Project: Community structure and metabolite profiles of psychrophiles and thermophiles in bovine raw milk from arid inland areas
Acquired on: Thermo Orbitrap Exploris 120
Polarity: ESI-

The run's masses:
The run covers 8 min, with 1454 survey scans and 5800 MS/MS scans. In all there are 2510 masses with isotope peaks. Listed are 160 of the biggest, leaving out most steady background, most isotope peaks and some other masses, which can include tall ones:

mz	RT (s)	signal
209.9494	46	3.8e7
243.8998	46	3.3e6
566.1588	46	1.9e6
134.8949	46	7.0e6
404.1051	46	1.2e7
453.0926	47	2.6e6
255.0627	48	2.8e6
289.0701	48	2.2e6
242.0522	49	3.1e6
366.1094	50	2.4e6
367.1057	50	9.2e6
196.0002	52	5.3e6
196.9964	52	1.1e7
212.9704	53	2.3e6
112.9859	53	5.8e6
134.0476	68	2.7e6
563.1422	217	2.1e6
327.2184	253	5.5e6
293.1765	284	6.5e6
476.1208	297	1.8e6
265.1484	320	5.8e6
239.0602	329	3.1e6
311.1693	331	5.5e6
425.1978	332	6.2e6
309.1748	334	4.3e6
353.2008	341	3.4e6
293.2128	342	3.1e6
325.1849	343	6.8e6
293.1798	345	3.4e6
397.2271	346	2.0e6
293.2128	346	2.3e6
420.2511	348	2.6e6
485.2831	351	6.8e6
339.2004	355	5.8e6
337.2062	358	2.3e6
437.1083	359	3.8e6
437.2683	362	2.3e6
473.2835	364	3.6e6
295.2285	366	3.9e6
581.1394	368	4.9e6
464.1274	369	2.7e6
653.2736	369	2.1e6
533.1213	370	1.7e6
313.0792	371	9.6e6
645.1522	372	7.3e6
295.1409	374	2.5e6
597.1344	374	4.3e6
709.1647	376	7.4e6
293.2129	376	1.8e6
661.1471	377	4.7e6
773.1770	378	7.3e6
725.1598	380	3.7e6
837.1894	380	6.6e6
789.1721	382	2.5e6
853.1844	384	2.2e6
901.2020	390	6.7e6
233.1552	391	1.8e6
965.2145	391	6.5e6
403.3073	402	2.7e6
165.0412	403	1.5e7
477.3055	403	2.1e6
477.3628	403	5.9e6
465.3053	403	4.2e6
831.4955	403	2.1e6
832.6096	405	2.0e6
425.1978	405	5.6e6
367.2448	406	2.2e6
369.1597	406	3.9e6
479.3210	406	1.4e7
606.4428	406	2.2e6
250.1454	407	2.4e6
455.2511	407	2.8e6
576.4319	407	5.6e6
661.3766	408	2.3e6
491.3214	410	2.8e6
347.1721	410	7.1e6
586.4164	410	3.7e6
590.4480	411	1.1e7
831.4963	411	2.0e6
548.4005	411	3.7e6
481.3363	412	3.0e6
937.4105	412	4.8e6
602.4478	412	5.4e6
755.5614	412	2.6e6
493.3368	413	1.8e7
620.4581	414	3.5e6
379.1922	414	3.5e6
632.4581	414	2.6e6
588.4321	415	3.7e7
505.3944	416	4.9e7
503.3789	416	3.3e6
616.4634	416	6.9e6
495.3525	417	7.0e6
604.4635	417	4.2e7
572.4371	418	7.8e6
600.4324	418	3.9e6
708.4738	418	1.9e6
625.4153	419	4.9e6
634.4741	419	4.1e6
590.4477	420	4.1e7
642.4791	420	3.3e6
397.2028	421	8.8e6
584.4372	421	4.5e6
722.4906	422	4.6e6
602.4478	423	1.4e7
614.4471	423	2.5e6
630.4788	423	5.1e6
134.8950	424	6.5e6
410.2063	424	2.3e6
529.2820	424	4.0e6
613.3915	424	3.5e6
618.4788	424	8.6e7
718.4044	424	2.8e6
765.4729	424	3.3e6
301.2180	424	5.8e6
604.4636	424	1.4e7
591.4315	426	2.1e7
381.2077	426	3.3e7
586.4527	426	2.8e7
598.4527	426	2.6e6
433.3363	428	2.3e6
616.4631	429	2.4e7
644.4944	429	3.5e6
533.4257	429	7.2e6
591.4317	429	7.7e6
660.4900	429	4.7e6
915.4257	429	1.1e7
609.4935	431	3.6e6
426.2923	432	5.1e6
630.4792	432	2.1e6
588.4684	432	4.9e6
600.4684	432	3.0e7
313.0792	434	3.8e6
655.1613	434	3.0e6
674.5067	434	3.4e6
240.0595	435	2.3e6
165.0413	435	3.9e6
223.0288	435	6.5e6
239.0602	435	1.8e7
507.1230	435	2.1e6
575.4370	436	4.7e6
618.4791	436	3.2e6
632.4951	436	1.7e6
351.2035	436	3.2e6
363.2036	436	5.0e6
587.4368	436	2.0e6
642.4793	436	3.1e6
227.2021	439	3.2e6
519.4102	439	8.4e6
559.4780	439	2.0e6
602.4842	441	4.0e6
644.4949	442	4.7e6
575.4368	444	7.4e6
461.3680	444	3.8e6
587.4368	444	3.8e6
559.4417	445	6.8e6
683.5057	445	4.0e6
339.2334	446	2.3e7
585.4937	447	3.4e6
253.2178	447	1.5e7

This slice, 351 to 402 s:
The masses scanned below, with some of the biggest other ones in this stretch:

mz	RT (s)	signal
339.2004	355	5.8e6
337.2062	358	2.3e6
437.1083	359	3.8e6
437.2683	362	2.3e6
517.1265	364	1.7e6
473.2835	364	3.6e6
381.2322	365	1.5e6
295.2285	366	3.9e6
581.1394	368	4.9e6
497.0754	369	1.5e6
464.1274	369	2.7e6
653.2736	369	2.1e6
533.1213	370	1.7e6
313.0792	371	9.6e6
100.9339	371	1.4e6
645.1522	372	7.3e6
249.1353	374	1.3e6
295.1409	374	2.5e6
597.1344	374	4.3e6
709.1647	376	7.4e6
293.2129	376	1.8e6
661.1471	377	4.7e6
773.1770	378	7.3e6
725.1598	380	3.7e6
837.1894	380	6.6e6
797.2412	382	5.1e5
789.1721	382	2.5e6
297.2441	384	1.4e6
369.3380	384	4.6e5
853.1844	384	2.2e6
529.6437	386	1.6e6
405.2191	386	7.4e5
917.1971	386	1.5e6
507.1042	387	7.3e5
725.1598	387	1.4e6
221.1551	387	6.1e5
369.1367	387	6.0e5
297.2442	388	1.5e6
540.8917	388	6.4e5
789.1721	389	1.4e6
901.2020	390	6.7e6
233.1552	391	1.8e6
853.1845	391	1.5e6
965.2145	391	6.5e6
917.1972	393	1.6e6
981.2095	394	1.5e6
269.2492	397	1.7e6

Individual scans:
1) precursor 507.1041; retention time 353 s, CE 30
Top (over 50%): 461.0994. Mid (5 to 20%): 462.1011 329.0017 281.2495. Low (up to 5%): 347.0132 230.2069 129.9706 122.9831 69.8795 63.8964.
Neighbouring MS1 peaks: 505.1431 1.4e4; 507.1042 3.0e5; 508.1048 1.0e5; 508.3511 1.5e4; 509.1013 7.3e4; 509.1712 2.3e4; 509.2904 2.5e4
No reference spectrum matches. Formula candidates: C29H17ClFN4O2-, score 0.11. Mass differences fit CH2O2 to 461.0994.

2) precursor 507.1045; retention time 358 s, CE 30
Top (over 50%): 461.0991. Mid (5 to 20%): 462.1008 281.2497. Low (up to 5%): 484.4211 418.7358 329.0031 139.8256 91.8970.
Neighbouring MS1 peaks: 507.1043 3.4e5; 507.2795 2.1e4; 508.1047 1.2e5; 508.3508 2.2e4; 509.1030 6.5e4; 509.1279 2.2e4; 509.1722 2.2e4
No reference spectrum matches. No confident formula. Mass differences fit CH2O2 to 461.0991.

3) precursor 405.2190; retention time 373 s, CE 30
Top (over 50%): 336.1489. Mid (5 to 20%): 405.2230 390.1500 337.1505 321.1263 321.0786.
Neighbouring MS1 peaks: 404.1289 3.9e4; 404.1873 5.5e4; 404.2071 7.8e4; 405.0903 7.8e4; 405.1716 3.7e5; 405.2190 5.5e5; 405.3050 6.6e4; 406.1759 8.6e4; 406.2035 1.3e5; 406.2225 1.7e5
Likely formula C25H30N2O3 ([M-H]-, ion C25H29N2O3-). The spectrum may be mixed.
Assigned peaks: 321.1263 C19H17N2O3- loss of C6H12 | 336.1489 C20H20N2O3-• | 405.2230 C25H29N2O3- (precursor)

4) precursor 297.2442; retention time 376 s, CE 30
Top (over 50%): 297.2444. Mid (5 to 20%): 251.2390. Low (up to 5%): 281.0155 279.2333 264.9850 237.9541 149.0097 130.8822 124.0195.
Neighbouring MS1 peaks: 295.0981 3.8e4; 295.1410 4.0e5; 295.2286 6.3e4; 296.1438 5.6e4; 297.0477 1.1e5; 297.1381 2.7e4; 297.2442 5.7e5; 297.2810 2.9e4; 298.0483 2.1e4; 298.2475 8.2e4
The ion is C18H33O3-. Class: Fatty Acyls.
Assigned peaks: 251.2390 C17H31O- loss of CH2O2 | 279.2333 C18H31O2- loss of H2O | 297.2444 C18H33O3- (precursor)

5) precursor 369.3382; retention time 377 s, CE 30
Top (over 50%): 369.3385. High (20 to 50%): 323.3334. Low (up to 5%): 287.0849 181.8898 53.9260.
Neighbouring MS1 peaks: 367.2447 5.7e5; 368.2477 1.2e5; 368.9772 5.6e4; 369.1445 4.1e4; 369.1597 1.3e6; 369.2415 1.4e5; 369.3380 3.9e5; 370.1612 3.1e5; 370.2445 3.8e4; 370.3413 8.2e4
The ion is C23H45O3-. Class: Fatty Acyls.
Assigned peaks: 323.3334 C22H43O- loss of CH2O2 | 369.3385 C23H45O3- (precursor)

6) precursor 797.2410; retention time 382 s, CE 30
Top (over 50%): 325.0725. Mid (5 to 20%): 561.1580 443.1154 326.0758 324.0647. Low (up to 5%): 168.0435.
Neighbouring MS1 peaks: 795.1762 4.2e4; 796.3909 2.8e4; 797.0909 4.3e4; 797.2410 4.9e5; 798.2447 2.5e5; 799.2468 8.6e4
Tentative composition C50H37O10-.
Possible structures for C50H38O10 [M-H]- (probability): O=C(Cc1ccccc1)Oc1c(OC(=O)Cc2ccccc2)c(-c2ccc(O)cc2)c(OC(=O)Cc2ccccc2)c(OC(=O)Cc2ccccc2)c1-c1ccc(O)cc1 (38%) | other (62%)
Assigned peaks: 325.0725 C18H13O6- | 443.1154 C26H19O7- | 561.1580 C34H25O8-

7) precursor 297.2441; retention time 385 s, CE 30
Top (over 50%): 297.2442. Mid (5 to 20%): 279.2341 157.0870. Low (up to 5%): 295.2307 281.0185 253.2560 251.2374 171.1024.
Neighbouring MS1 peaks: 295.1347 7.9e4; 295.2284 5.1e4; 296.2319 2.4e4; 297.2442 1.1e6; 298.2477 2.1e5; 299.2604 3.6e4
The ion is C18H33O3-. Class: Fatty Acyls.
Assigned peaks: 157.0870 C8H13O3- | 171.1024 C9H15O3- | 279.2341 C18H31O2- loss of H2O | 297.2442 C18H33O3- (precursor)

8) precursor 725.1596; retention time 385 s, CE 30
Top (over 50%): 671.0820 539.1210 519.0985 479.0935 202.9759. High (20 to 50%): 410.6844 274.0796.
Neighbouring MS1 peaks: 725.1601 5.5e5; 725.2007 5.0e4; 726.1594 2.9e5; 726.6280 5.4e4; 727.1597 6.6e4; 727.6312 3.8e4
Tentative composition C31H33O20-. A better scan would help confirm this.

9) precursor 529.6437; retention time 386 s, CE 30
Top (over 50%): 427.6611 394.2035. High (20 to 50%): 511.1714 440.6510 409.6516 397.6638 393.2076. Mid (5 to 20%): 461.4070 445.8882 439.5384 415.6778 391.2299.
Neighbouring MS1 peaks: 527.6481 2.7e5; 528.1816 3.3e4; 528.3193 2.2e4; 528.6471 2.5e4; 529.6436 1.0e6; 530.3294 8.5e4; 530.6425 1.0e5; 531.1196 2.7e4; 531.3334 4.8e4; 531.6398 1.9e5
Reads as inorganic or metal-containing ion.

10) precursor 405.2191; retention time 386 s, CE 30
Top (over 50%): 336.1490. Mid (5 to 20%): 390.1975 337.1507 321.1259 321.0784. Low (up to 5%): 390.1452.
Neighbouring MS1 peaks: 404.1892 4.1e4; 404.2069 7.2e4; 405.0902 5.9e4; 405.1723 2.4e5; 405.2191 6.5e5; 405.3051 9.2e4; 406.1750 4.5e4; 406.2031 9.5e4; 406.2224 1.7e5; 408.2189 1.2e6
Likely formula C25H30N2O3 ([M-H]-, ion C25H29N2O3-).
Assigned peaks: 321.1259 C19H17N2O3- loss of C6H12 | 336.1490 C20H20N2O3-•

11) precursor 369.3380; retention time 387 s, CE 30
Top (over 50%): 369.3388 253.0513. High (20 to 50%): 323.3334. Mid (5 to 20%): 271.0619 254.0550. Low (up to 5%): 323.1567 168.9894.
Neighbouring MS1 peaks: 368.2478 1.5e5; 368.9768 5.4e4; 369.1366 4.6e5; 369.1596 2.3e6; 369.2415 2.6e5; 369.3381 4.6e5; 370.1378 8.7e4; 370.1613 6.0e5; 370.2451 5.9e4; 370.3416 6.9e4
Tentative composition C23H45O3-. A better scan would help confirm this. The spectrum may be mixed.

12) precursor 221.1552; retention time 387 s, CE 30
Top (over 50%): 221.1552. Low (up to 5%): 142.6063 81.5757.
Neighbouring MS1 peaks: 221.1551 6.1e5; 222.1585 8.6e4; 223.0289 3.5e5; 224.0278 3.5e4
Tentative composition C14H21O2-. A better scan would help confirm this.

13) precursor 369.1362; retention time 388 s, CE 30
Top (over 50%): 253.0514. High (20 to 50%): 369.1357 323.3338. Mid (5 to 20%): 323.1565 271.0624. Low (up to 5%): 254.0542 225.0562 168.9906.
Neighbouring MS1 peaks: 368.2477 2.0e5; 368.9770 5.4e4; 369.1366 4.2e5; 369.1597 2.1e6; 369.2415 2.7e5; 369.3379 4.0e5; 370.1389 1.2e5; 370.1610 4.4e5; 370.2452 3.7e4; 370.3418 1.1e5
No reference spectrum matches. Formula candidates: C21H21O6-, score 0.28. The spectrum may be mixed.

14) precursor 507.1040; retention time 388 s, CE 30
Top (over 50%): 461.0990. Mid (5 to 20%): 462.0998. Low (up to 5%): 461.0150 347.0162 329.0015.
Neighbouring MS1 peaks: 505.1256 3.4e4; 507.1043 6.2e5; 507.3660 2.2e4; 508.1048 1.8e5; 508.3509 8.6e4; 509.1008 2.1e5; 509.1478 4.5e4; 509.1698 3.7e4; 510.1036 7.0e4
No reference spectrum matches. Formula candidates: C16H29O14P2-, score 0.38. Mass differences fit CH2O2 to 461.0990.

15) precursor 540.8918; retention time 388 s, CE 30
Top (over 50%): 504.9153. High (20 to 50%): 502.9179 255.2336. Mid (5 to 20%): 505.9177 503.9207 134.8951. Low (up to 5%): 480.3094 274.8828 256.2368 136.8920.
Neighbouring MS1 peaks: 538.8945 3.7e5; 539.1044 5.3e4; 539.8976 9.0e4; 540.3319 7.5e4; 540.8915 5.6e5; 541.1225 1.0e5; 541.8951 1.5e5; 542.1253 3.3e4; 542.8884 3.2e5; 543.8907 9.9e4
Reads as inorganic or metal-containing ion.

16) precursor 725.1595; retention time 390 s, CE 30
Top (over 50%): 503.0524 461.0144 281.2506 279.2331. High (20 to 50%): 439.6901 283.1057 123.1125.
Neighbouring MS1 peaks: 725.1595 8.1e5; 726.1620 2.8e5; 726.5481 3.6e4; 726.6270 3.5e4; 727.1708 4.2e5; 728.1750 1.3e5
Tentative composition C31H33O20-. A better scan would help confirm this.

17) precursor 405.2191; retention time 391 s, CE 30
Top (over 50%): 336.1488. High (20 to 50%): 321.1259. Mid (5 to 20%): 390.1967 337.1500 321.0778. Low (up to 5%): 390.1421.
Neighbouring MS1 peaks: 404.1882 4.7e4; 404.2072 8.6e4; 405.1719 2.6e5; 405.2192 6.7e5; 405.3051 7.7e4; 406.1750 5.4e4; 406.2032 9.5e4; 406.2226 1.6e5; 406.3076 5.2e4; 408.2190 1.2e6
Likely formula C25H30N2O3 ([M-H]-, ion C25H29N2O3-).
Assigned peaks: 321.1259 C19H17N2O3- loss of C6H12 | 336.1488 C20H20N2O3-•

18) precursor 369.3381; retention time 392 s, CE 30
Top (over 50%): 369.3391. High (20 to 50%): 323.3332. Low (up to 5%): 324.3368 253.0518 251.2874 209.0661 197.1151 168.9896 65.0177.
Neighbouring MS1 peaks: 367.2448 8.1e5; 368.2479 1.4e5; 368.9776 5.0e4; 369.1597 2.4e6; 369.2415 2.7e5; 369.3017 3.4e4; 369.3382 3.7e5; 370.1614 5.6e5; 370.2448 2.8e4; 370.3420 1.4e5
The ion is C23H45O3-. Class: Fatty Acyls.
Assigned peaks: 323.3332 C22H43O- loss of CH2O2 | 369.3391 C23H45O3- (precursor)

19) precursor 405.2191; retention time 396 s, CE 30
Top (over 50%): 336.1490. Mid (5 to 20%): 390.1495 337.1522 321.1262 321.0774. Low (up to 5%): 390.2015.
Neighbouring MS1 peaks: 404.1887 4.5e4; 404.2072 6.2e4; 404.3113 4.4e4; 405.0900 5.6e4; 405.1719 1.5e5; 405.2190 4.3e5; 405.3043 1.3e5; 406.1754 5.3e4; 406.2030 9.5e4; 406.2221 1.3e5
Likely formula C25H30N2O3 ([M-H]-, ion C25H29N2O3-).
Assigned peaks: 321.1262 C19H17N2O3- loss of C6H12 | 336.1490 C20H20N2O3-•

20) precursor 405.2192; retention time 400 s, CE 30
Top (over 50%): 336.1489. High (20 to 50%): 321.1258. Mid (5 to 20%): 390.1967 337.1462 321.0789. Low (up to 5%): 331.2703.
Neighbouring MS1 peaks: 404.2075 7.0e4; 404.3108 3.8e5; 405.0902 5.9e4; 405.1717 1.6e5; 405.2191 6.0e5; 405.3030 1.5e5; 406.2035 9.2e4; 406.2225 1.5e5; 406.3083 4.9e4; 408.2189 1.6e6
Likely formula C25H30N2O3 ([M-H]-, ion C25H29N2O3-).
Assigned peaks: 321.1258 C19H17N2O3- loss of C6H12 | 336.1489 C20H20N2O3-•

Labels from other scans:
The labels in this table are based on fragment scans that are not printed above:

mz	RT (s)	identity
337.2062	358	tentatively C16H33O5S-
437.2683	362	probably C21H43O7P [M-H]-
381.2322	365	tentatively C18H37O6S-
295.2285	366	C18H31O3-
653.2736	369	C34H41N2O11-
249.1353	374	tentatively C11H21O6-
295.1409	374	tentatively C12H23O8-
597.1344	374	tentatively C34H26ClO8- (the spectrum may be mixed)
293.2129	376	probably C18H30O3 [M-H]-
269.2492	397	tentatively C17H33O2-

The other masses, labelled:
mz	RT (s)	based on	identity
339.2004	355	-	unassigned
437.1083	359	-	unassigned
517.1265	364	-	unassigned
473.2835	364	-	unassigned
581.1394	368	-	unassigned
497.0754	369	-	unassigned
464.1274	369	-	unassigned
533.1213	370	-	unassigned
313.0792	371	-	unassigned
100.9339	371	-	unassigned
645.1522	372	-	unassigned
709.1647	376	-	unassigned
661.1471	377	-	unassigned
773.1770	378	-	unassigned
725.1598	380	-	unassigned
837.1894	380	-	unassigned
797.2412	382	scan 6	tentatively C50H37O10-
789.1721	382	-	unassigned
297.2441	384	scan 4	C18H33O3-
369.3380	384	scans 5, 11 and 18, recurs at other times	C23H45O3- (perhaps background, or a peak's tail)
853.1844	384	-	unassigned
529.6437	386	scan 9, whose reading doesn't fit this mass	unassigned
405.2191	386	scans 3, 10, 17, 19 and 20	probably C25H30N2O3 [M-H]- (the spectrum may be mixed)
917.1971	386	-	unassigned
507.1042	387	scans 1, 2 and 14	unassigned
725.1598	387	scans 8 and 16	tentatively C31H33O20-
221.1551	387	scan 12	tentatively C14H21O2-
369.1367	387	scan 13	unassigned
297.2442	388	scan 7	C18H33O3-
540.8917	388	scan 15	probably an inorganic or metal-containing ion
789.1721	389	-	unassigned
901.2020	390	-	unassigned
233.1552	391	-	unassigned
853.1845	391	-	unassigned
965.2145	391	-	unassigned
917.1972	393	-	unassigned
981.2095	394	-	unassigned